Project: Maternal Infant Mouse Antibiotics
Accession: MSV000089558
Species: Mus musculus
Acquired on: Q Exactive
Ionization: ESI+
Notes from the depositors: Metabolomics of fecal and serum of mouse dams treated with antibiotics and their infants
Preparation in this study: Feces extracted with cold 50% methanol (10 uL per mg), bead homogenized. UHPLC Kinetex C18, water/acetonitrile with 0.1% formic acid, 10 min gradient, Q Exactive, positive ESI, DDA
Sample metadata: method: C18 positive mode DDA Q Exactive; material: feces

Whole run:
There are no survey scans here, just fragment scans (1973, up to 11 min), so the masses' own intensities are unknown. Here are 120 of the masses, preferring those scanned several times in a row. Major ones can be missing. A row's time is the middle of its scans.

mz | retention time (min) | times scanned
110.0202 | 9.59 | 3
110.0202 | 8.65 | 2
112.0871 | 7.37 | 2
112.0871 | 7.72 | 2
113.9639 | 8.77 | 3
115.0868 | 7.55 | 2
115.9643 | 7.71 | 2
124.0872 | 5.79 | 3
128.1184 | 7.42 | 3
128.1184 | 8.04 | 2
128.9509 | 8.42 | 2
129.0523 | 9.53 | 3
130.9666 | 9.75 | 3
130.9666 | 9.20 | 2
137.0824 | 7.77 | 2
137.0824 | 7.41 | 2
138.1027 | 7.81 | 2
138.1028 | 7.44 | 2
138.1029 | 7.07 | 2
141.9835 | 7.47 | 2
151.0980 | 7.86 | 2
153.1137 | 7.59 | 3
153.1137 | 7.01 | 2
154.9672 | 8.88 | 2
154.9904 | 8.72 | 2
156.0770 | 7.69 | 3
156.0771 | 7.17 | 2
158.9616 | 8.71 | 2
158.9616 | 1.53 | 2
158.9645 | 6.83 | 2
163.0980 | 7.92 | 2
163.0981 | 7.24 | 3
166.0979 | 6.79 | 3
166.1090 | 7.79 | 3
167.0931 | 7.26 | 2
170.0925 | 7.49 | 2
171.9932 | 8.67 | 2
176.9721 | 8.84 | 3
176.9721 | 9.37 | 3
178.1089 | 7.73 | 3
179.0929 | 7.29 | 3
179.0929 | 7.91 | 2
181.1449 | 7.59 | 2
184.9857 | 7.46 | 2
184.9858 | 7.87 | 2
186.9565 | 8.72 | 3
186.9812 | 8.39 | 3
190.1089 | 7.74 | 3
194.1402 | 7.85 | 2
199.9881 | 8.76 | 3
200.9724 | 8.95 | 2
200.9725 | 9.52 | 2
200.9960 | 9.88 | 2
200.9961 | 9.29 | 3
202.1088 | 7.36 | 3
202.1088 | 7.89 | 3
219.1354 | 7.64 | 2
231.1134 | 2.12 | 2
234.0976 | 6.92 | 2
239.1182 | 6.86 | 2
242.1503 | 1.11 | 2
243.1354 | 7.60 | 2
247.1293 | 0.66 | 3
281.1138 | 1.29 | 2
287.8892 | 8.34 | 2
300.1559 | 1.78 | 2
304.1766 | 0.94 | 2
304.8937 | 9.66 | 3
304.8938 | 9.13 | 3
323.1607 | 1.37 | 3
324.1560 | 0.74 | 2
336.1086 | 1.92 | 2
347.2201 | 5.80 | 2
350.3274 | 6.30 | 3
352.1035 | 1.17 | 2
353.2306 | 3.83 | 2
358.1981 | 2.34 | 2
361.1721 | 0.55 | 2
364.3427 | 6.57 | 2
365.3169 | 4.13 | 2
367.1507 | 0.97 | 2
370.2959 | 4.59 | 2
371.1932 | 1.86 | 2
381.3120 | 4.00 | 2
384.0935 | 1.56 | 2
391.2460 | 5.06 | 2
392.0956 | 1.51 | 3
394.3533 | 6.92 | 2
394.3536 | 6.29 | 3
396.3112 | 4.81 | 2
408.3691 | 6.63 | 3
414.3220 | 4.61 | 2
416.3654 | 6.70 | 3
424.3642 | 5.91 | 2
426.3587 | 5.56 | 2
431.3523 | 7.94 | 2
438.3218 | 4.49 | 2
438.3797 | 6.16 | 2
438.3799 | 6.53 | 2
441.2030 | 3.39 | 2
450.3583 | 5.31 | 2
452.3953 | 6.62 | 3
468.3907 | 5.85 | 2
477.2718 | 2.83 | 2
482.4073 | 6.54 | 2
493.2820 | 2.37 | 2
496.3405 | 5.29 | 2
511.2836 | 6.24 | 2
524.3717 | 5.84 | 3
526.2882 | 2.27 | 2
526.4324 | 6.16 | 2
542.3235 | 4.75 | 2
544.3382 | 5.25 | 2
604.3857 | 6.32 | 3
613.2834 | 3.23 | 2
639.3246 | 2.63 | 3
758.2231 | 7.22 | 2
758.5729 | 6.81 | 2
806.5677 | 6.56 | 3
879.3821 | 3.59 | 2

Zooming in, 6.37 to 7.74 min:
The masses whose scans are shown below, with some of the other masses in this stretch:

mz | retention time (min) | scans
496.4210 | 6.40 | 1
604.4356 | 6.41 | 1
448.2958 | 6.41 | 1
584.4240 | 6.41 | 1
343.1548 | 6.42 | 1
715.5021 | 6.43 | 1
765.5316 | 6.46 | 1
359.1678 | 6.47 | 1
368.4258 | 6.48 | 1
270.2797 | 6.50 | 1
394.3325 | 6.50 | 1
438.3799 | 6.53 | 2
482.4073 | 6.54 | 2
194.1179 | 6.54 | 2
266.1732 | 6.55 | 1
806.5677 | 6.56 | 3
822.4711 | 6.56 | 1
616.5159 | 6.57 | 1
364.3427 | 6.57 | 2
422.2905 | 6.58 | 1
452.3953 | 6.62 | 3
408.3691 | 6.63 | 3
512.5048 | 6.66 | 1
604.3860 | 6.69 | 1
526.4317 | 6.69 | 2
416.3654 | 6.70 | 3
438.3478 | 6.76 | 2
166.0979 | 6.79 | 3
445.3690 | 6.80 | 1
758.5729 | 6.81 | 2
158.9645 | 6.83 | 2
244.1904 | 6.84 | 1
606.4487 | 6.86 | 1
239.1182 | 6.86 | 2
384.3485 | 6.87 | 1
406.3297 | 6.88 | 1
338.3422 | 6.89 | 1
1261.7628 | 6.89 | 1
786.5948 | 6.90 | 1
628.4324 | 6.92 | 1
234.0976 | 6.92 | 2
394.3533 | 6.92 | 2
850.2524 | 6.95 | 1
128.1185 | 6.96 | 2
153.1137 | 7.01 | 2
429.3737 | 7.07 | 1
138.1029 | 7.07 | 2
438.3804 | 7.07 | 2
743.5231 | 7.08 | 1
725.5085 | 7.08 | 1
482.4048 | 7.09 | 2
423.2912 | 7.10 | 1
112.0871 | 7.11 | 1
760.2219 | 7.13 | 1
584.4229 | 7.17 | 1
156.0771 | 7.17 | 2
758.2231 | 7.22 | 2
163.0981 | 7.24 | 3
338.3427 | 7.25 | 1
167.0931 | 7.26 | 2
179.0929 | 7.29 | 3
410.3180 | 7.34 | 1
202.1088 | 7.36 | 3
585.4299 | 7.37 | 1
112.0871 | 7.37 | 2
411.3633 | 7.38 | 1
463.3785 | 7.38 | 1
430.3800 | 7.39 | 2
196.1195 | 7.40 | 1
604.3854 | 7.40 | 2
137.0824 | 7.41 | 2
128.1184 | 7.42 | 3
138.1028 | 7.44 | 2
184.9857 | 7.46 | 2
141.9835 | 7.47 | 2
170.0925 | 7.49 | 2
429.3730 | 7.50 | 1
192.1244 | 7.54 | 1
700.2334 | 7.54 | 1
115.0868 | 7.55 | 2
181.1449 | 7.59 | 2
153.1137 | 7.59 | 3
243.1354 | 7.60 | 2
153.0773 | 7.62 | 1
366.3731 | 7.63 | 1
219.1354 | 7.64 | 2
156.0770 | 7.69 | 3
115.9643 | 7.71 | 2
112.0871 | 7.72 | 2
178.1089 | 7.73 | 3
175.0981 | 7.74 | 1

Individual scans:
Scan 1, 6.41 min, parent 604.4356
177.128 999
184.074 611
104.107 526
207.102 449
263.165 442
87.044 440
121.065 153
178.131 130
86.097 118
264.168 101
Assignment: Lipid: LPC 24:2 (C32H62NO7P, [M+H]+).
Fragment ions:
- 86.097: C5H12N+
- 87.044: C4H7O2+
- 104.107: C5H14NO+
- 121.065: C8H9O+
- 177.128: C12H17O+
- 184.074: C5H15NO4P+
- 207.102: C12H15O3+
- 263.165: C16H23O3+

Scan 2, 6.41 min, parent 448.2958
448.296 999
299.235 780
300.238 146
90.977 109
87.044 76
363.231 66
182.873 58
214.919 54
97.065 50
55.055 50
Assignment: Fragments with one fitting formula: 97.065 C6H9O+, 87.044 C4H7O2+, 55.055 C4H7+.

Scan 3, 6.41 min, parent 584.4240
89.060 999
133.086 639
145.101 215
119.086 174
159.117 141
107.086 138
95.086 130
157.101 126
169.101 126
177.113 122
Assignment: Fragments with one fitting formula: 169.101 C13H13+, 159.117 C12H15+, 157.101 C12H13+, 145.101 C11H13+, 133.086 C6H13O3+, 119.086 C9H11+, 107.086 C8H11+, 95.086 C7H11+, 89.060 C4H9O2+. Often a marker: 133.086 (polyethylene glycol unit), 89.060 (polyethylene glycol unit); isomers are possible.

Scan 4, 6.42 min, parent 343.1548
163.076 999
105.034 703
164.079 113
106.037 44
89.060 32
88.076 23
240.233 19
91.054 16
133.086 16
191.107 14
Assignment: Composition C20H23O5+; not identified further. Likely class: Benzene and substituted derivatives.
Fragment ions:
- 105.034: C7H5O+
- 163.076: C10H11O2+

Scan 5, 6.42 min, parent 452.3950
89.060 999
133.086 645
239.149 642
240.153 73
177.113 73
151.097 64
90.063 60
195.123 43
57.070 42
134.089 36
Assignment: [M+NH4]+ of C24H50O6; probably CCCCCCCCCCCCCCOCCOCCOCCOCCOCCO or a near isomer. Likely class: Organooxygen compounds.
Fragment ions:
- 57.070: C4H9+
- 151.097: C6H15O4+
- 195.123: C8H19O5+
- 239.149: C10H23O6+

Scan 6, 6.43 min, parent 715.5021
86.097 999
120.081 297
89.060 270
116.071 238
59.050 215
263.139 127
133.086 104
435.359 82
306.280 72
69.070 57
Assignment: Likely formula C40H66N4O7 ([M+H]+, ion C40H67N4O7+). Likely class: Polypeptides.
Fragment ions:
- 59.050: C3H7O+
- 69.070: C5H9+
- 86.097: C5H12N+
- 116.071: C5H10NO2+
- 120.081: C8H10N+
- 263.139: C14H19N2O3+
- 306.280: C20H36NO+
- 435.359: C26H47N2O3+

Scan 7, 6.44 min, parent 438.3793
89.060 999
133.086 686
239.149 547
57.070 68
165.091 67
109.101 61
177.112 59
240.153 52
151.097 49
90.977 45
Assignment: Likely formula C23H48O6 ([M+NH4]+, ion C23H52NO6+). Likely class: Organooxygen compounds.
Chance of each structure for C23H48O6 [M+NH4]+:
- 2-[2-[2-[2-(2-tridecoxyethoxy)ethoxy]ethoxy]ethoxy]ethanol, CCCCCCCCCCCCCOCCOCCOCCOCCOCCO, p=0.13
- CCCCCCCCCCCC(C)OCCOCCOCCOCCOCCO (in silico), p=0.08
- CCCCCCCC(CCCCC)OCCOCCOCCOCCOCCO, p=0.03
- something else, p=0.76
Fragment ions:
- 57.070: C4H9+
- 109.101: C8H13+
- 151.097: C6H15O4+
- 165.091: C10H13O2+
- 239.149: C10H23O6+

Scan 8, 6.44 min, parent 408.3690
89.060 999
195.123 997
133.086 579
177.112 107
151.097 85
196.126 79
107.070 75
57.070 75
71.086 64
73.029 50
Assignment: [M+NH4]+ of C22H46O5; a weak lead is 2-[2-[2-(2-tetradecoxyethoxy)ethoxy]ethoxy]ethanol, CCCCCCCCCCCCCCOCCOCCOCCOCCO or something close to it. Likely class: Organooxygen compounds.
Fragment ions:
- 57.070: C4H9+
- 71.086: C5H11+
- 73.029: C3H5O2+
- 107.070: C4H11O3+
- 151.097: C6H15O4+
- 195.123: C8H19O5+

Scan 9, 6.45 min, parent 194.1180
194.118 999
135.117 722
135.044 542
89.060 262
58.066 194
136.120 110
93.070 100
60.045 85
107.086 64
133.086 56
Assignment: Best ion formula, uncertain: C11H16NO2+.
Fragment ions:
- 58.066: C3H8N+
- 60.045: C2H6NO+
- 93.070: C7H9+
- 107.086: C8H11+ (C3H5NO2 lost)
- 135.044: C8H7O2+ (C3H9N lost)
- 135.117: C10H15+ (CHNO2 lost)
- 194.118: C11H16NO2+ (precursor)

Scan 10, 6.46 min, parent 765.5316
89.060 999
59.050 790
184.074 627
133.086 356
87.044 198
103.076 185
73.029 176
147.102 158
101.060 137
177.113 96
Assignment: Fragments with one fitting formula: 147.102 C7H15O3+, 133.086 C6H13O3+, 103.076 C5H11O2+, 101.060 C5H9O2+, 89.060 C4H9O2+, 87.044 C4H7O2+, 73.029 C3H5O2+, 59.050 C3H7O+. Often a marker: 133.086 (polyethylene glycol unit), 89.060 (polyethylene glycol unit); isomers are possible.

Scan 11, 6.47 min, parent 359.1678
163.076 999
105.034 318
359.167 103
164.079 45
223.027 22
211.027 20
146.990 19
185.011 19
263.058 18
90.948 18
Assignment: No annotation.

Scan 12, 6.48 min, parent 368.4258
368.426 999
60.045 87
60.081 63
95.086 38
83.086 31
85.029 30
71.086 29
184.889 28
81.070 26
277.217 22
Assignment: Fragments with one fitting formula: 95.086 C7H11+, 85.029 C4H5O2+, 83.086 C6H11+, 81.070 C6H9+, 71.086 C5H11+, 60.081 C3H10N+, 60.045 C2H6NO+. Often a marker: 85.029 (the acylcarnitine marker); isomers are possible.

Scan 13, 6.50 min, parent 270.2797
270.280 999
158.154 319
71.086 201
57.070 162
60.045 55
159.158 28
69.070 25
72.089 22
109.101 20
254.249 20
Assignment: Likely formula C17H35NO ([M+H]+, ion C17H36NO+).
Chance of each structure for C17H35NO [M+H]+:
- N,N-bis(2-ethylhexyl)formamide, CCCCC(CC)CN(C=O)CC(CC)CCCC, p=0.28
- N,N-dioctylformamide, CCCCCCCCN(C=O)CCCCCCCC, p=0.06
- N-octylnonanamide, CCCCCCCCNC(=O)CCCCCCCC, p=0.04
- something else, p=0.62
Fragment ions:
- 57.070: C4H9+
- 60.045: C2H6NO+
- 69.070: C5H9+
- 71.086: C5H11+
- 109.101: C8H13+
- 158.154: C9H20NO+
- 254.249: C16H32NO+ (CH4 lost)
- 270.280: C17H36NO+ (precursor)

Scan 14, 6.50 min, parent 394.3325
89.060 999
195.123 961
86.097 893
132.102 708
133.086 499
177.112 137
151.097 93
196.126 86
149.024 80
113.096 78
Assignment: Likely formula C24H43NO3 ([M+H]+, ion C24H44NO3+). Likely class: Carboxylic acids and derivatives.
Fragment ions:
- 86.097: C5H12N+
- 113.096: C7H13O+
- 132.102: C6H14NO2+

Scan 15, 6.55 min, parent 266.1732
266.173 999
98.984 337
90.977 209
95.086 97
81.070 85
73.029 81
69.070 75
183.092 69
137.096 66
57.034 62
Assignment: Composition C13H25NNaO3+; not identified further. This ion alone may not settle the call.
Fragment ions:
- 57.034: C3H5O+
- 69.070: C5H9+
- 73.029: C3H5O2+
- 81.070: C6H9+
- 95.086: C7H11+
- 137.096: C9H13O+
- 266.173: C13H25NNaO3+ (precursor)

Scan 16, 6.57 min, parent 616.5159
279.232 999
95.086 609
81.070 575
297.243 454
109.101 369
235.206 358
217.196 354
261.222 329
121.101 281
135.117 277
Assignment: Composition C35H70NO7+; not identified further. Likely class: Fatty Acyls.
Fragment ions:
- 81.070: C6H9+
- 95.086: C7H11+
- 109.101: C8H13+
- 121.101: C9H13+
- 135.117: C10H15+
- 217.196: C16H25+
- 235.206: C16H27O+
- 261.222: C18H29O+
- 279.232: C18H31O2+
- 297.243: C18H33O3+

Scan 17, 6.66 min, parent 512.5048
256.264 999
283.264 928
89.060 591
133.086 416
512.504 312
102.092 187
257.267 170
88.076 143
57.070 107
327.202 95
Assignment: Fragments with one fitting formula: 133.086 C6H13O3+, 102.092 C5H12NO+, 89.060 C4H9O2+, 88.076 C4H10NO+, 57.070 C4H9+. Often a marker: 133.086 (polyethylene glycol unit), 89.060 (polyethylene glycol unit); isomers are possible.

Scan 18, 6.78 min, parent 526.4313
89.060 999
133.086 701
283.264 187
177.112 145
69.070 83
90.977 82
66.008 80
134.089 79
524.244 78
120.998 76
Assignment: Likely formula C27H56O8 ([M+NH4]+, ion C27H60NO8+). Likely class: Organooxygen compounds.
Fragment ions:
- 69.070: C5H9+
- 283.264: C18H35O2+

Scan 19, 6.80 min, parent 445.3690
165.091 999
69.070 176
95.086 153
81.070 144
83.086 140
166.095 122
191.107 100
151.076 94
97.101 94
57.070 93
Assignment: Composition C29H49O3+; not identified further. Likely class: Prenol lipids.
Fragment ions:
- 57.070: C4H9+
- 69.070: C5H9+
- 81.070: C6H9+
- 83.086: C6H11+
- 95.086: C7H11+
- 97.101: C7H13+
- 151.076: C9H11O2+
- 165.091: C10H13O2+
- 191.107: C12H15O2+

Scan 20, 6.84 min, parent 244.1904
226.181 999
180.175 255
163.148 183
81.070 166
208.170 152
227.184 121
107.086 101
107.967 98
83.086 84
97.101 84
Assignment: Likely formula C13H25NO3 ([M+H]+, ion C13H26NO3+). Likely class: Fatty Acyls.
Chance of each structure for C13H25NO3 [M+H]+:
- 13-amino-13-oxotridecanoic acid, NC(=O)CCCCCCCCCCCC(=O)O (in silico), p=0.21
- something else, p=0.79
Fragment ions:
- 81.070: C6H9+
- 83.086: C6H11+
- 97.101: C7H13+
- 107.086: C8H11+
- 163.148: C12H19+
- 180.175: C12H22N+ (CH2O2 + H2O lost)
- 208.170: C13H22NO+ (2 H2O lost)
- 226.181: C13H24NO2+ (H2O lost)

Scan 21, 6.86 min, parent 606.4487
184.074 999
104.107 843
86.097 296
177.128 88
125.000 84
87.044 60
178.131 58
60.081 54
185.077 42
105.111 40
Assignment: lysophosphatidylcholine; LPC 24:1; C32H64NO7P; [M+H]+.
Fragment ions:
- 60.081: C3H10N+
- 86.097: C5H12N+
- 87.044: C4H7O2+
- 104.107: C5H14NO+
- 125.000: C2H6O4P+
- 177.128: C12H17O+
- 184.074: C5H15NO4P+

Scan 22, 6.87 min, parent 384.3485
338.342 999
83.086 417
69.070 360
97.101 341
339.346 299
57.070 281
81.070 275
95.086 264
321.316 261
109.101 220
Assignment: Likely formula C23H45NO3 ([M+H]+, ion C23H46NO3+).
Fragment ions:
- 57.070: C4H9+
- 69.070: C5H9+
- 81.070: C6H9+
- 83.086: C6H11+
- 95.086: C7H11+
- 97.101: C7H13+
- 109.101: C8H13+
- 321.316: C22H41O+ (CH5NO2 lost)
- 338.342: C22H44NO+ (CH2O2 lost)

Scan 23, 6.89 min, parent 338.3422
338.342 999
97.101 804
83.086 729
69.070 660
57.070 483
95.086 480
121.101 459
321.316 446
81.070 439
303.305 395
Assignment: [M+H]+ of FA 22:1 amide, C22H43NO; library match, given at the level the spectrum supports. Double-bond position and branching are not determined. Class: fatty acid amide.
Fragment ions:
- 57.070: C4H9+
- 69.070: C5H9+
- 81.070: C6H9+
- 83.086: C6H11+
- 95.086: C7H11+
- 97.101: C7H13+
- 121.101: C9H13+
- 303.305: C22H39+ (H2O + NH3 lost)
- 321.316: C22H41O+ (NH3 lost)
- 338.342: C22H44NO+ (precursor)

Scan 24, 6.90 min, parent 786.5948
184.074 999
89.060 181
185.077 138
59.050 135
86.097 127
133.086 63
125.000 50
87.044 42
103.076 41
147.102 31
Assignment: Fragments with one fitting formula: 133.086 C6H13O3+, 89.060 C4H9O2+, 86.097 C5H12N+, 59.050 C3H7O+. Often a marker: 89.060 (polyethylene glycol unit); isomers are possible.

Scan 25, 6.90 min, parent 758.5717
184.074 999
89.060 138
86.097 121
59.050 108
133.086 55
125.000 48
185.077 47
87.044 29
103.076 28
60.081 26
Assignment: Level 3: PC 34:2 | C42H80NO8P | [M+H]+. Sum composition; the individual chains are not resolved.
Fragment ions:
- 59.050: C3H7O+
- 86.097: C5H12N+
- 125.000: C2H6O4P+
- 184.074: C5H15NO4P+

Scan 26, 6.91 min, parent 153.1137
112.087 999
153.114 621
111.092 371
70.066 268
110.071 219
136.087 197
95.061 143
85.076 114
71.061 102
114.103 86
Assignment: Composition C7H13N4+; not identified further.
Fragment ions:
- 70.066: C4H8N+ (C3H5N3 lost)
- 71.061: C3H7N2+ (C4H6N2 lost)
- 85.076: C4H9N2+ (C3H4N2 lost)
- 95.061: C5H7N2+ (C2H6N2 lost)
- 110.071: C5H8N3+ (C2H5N lost)
- 111.092: C6H11N2+ (CH2N2 lost)
- 112.087: C5H10N3+ (C2H3N lost)
- 114.103: C5H12N3+ (C2HN lost)
- 136.087: C7H10N3+ (NH3 lost)
- 153.114: C7H13N4+ (precursor)

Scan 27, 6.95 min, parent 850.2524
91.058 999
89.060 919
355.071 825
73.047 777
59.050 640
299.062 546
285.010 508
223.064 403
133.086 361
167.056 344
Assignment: Likely siloxane background ion.

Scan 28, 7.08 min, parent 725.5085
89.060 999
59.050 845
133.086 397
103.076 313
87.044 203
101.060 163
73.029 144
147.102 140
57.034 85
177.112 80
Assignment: Best ion formula, uncertain: C39H75NaO8P+. This ion alone may not settle the call.
Fragment ions:
- 57.034: C3H5O+
- 59.050: C3H7O+
- 73.029: C3H5O2+
- 87.044: C4H7O2+
- 101.060: C5H9O2+
- 103.076: C5H11O2+
- 147.102: C7H15O3+

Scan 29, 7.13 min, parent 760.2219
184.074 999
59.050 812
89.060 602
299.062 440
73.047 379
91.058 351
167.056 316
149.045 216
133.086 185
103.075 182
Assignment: Fragments with one fitting formula: 133.086 C6H13O3+, 103.075 C5H11O2+, 89.060 C4H9O2+, 59.050 C3H7O+. Often a marker: 133.086 (polyethylene glycol unit), 89.060 (polyethylene glycol unit); isomers are possible.

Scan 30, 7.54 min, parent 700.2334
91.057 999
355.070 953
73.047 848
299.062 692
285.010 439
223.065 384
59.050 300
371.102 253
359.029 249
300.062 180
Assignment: Fragments with one fitting formula: 59.050 C3H7O+.

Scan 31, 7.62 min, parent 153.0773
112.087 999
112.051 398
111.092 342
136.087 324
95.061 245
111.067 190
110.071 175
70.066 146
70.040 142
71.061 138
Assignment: Best ion formula, uncertain: C6H9N4O+.

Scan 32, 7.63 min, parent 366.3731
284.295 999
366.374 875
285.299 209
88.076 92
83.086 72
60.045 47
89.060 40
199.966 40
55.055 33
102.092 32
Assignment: [M+H]+ of C24H47NO; probably N-cyclohexyloctadecanamide, CCCCCCCCCCCCCCCCCC(=O)NC1CCCCC1 or a near isomer. Likely class: Fatty Acyls.
Fragment ions:
- 60.045: C2H6NO+
- 83.086: C6H11+
- 88.076: C4H10NO+
- 284.295: C18H38NO+ (C6H10 lost)
- 366.374: C24H48NO+ (precursor)

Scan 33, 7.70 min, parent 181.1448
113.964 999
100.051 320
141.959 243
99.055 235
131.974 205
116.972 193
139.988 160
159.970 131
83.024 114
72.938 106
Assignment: Best ion formula, uncertain: C9H17N4+. This spectrum alone may not be enough to confirm it. Some main peaks are unassigned, so the spectrum may be mixed.

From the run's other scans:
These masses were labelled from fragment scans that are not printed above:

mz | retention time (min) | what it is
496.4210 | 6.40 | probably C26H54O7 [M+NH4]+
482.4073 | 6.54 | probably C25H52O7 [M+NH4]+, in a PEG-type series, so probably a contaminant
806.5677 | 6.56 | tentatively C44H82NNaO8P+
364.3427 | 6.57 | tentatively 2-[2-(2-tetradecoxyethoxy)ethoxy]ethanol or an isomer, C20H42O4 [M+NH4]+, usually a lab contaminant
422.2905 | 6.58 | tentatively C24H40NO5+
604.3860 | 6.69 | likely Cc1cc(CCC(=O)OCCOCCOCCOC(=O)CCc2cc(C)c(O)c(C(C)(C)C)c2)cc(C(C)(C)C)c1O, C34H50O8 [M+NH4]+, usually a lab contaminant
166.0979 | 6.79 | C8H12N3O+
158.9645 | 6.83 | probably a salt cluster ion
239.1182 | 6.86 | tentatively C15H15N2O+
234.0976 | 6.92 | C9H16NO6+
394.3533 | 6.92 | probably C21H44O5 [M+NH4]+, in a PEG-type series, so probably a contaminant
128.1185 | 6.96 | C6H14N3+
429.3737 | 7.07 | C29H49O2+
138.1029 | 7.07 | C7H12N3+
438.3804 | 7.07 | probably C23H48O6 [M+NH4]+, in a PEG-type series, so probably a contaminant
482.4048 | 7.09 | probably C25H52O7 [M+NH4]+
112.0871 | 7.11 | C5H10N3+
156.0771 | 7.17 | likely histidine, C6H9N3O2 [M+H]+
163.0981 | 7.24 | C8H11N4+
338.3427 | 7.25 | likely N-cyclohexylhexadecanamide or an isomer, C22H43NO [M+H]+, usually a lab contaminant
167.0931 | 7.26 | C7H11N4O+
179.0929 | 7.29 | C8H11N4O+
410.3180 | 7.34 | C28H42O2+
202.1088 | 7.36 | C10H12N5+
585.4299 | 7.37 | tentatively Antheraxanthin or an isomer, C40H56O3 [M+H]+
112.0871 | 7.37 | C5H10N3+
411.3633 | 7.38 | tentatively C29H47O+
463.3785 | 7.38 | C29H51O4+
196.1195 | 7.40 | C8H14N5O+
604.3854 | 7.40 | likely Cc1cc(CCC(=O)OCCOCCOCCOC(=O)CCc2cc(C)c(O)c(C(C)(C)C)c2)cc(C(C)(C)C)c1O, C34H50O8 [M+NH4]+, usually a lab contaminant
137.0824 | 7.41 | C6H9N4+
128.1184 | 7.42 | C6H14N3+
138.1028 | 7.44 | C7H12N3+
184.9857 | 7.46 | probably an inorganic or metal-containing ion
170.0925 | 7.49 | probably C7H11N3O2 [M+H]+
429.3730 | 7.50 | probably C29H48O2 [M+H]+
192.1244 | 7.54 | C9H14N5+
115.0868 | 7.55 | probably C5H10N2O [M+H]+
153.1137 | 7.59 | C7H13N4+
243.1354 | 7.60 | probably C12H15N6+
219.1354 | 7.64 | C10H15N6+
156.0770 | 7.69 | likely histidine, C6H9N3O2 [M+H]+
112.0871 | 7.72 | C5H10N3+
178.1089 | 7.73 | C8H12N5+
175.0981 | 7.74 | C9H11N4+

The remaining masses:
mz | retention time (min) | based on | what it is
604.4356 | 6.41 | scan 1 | LPC 24:2, C32H62NO7P [M+H]+
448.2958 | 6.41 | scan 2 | unknown
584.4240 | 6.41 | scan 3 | unknown
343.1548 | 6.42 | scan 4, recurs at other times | C20H23O5+ (perhaps background, or a peak's tail)
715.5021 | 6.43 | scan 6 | probably C40H66N4O7 [M+H]+
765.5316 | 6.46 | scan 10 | unknown
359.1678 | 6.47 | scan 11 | unknown
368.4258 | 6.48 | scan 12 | unknown
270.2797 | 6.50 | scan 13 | probably C17H35NO [M+H]+
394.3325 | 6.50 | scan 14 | probably C24H43NO3 [M+H]+
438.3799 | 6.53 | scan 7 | probably C23H48O6 [M+NH4]+, in a PEG-type series, so probably a contaminant
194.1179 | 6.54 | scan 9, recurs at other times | tentatively C11H16NO2+ (perhaps background, or a peak's tail)
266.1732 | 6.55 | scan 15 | probably C13H25NNaO3+
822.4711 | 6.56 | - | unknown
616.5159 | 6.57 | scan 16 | C35H70NO7+
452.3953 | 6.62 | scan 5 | likely CCCCCCCCCCCCCCOCCOCCOCCOCCOCCO or an isomer, C24H50O6 [M+NH4]+, usually a lab contaminant
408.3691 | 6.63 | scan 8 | tentatively 2-[2-[2-(2-tetradecoxyethoxy)ethoxy]ethoxy]ethanol or an isomer, C22H46O5 [M+NH4]+, usually a lab contaminant
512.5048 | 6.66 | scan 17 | unknown
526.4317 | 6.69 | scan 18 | probably C27H56O8 [M+NH4]+, in a PEG-type series, so probably a contaminant
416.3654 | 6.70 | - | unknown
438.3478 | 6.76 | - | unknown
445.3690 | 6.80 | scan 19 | C29H49O3+
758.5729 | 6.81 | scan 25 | PC 34:2, C42H80NO8P [M+H]+
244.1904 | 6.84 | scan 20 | probably C13H25NO3 [M+H]+
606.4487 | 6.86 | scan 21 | LPC 24:1, C32H64NO7P [M+H]+
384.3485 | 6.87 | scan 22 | probably C23H45NO3 [M+H]+
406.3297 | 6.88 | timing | probably [M+Na]+ of the molecule that gives 384.3485 (C23H45NO3)
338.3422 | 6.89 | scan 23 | putatively FA 22:1 amide, C22H43NO [M+H]+, usually a lab contaminant
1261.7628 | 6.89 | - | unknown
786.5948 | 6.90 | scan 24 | unknown
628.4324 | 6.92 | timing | probably [M+Na]+ of the molecule that gives 606.4487 (LPC 24:1)
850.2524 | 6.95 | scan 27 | probably a siloxane background ion
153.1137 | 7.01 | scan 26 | C7H13N4+
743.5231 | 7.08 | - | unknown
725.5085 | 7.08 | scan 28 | tentatively C39H75NaO8P+
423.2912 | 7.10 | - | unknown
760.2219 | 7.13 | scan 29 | unknown
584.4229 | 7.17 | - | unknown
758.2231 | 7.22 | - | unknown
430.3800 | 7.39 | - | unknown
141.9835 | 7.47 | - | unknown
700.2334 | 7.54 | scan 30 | unknown
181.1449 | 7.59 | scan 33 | tentatively C9H17N4+ (the spectrum may be mixed)
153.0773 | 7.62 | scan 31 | tentatively C6H9N4O+
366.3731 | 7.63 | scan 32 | likely N-cyclohexyloctadecanamide or an isomer, C24H47NO [M+H]+, usually a lab contaminant
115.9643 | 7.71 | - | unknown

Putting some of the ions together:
- At 6.86 min, 2 masses probably come from one molecule, LPC 24:1 (C32H64NO7P): 606.4487 [M+H]+ and 628.4324 [M+Na]+.
- At 6.87 min, 2 masses probably come from one molecule, C23H45NO3: 384.3485 [M+H]+ and 406.3297 [M+Na]+.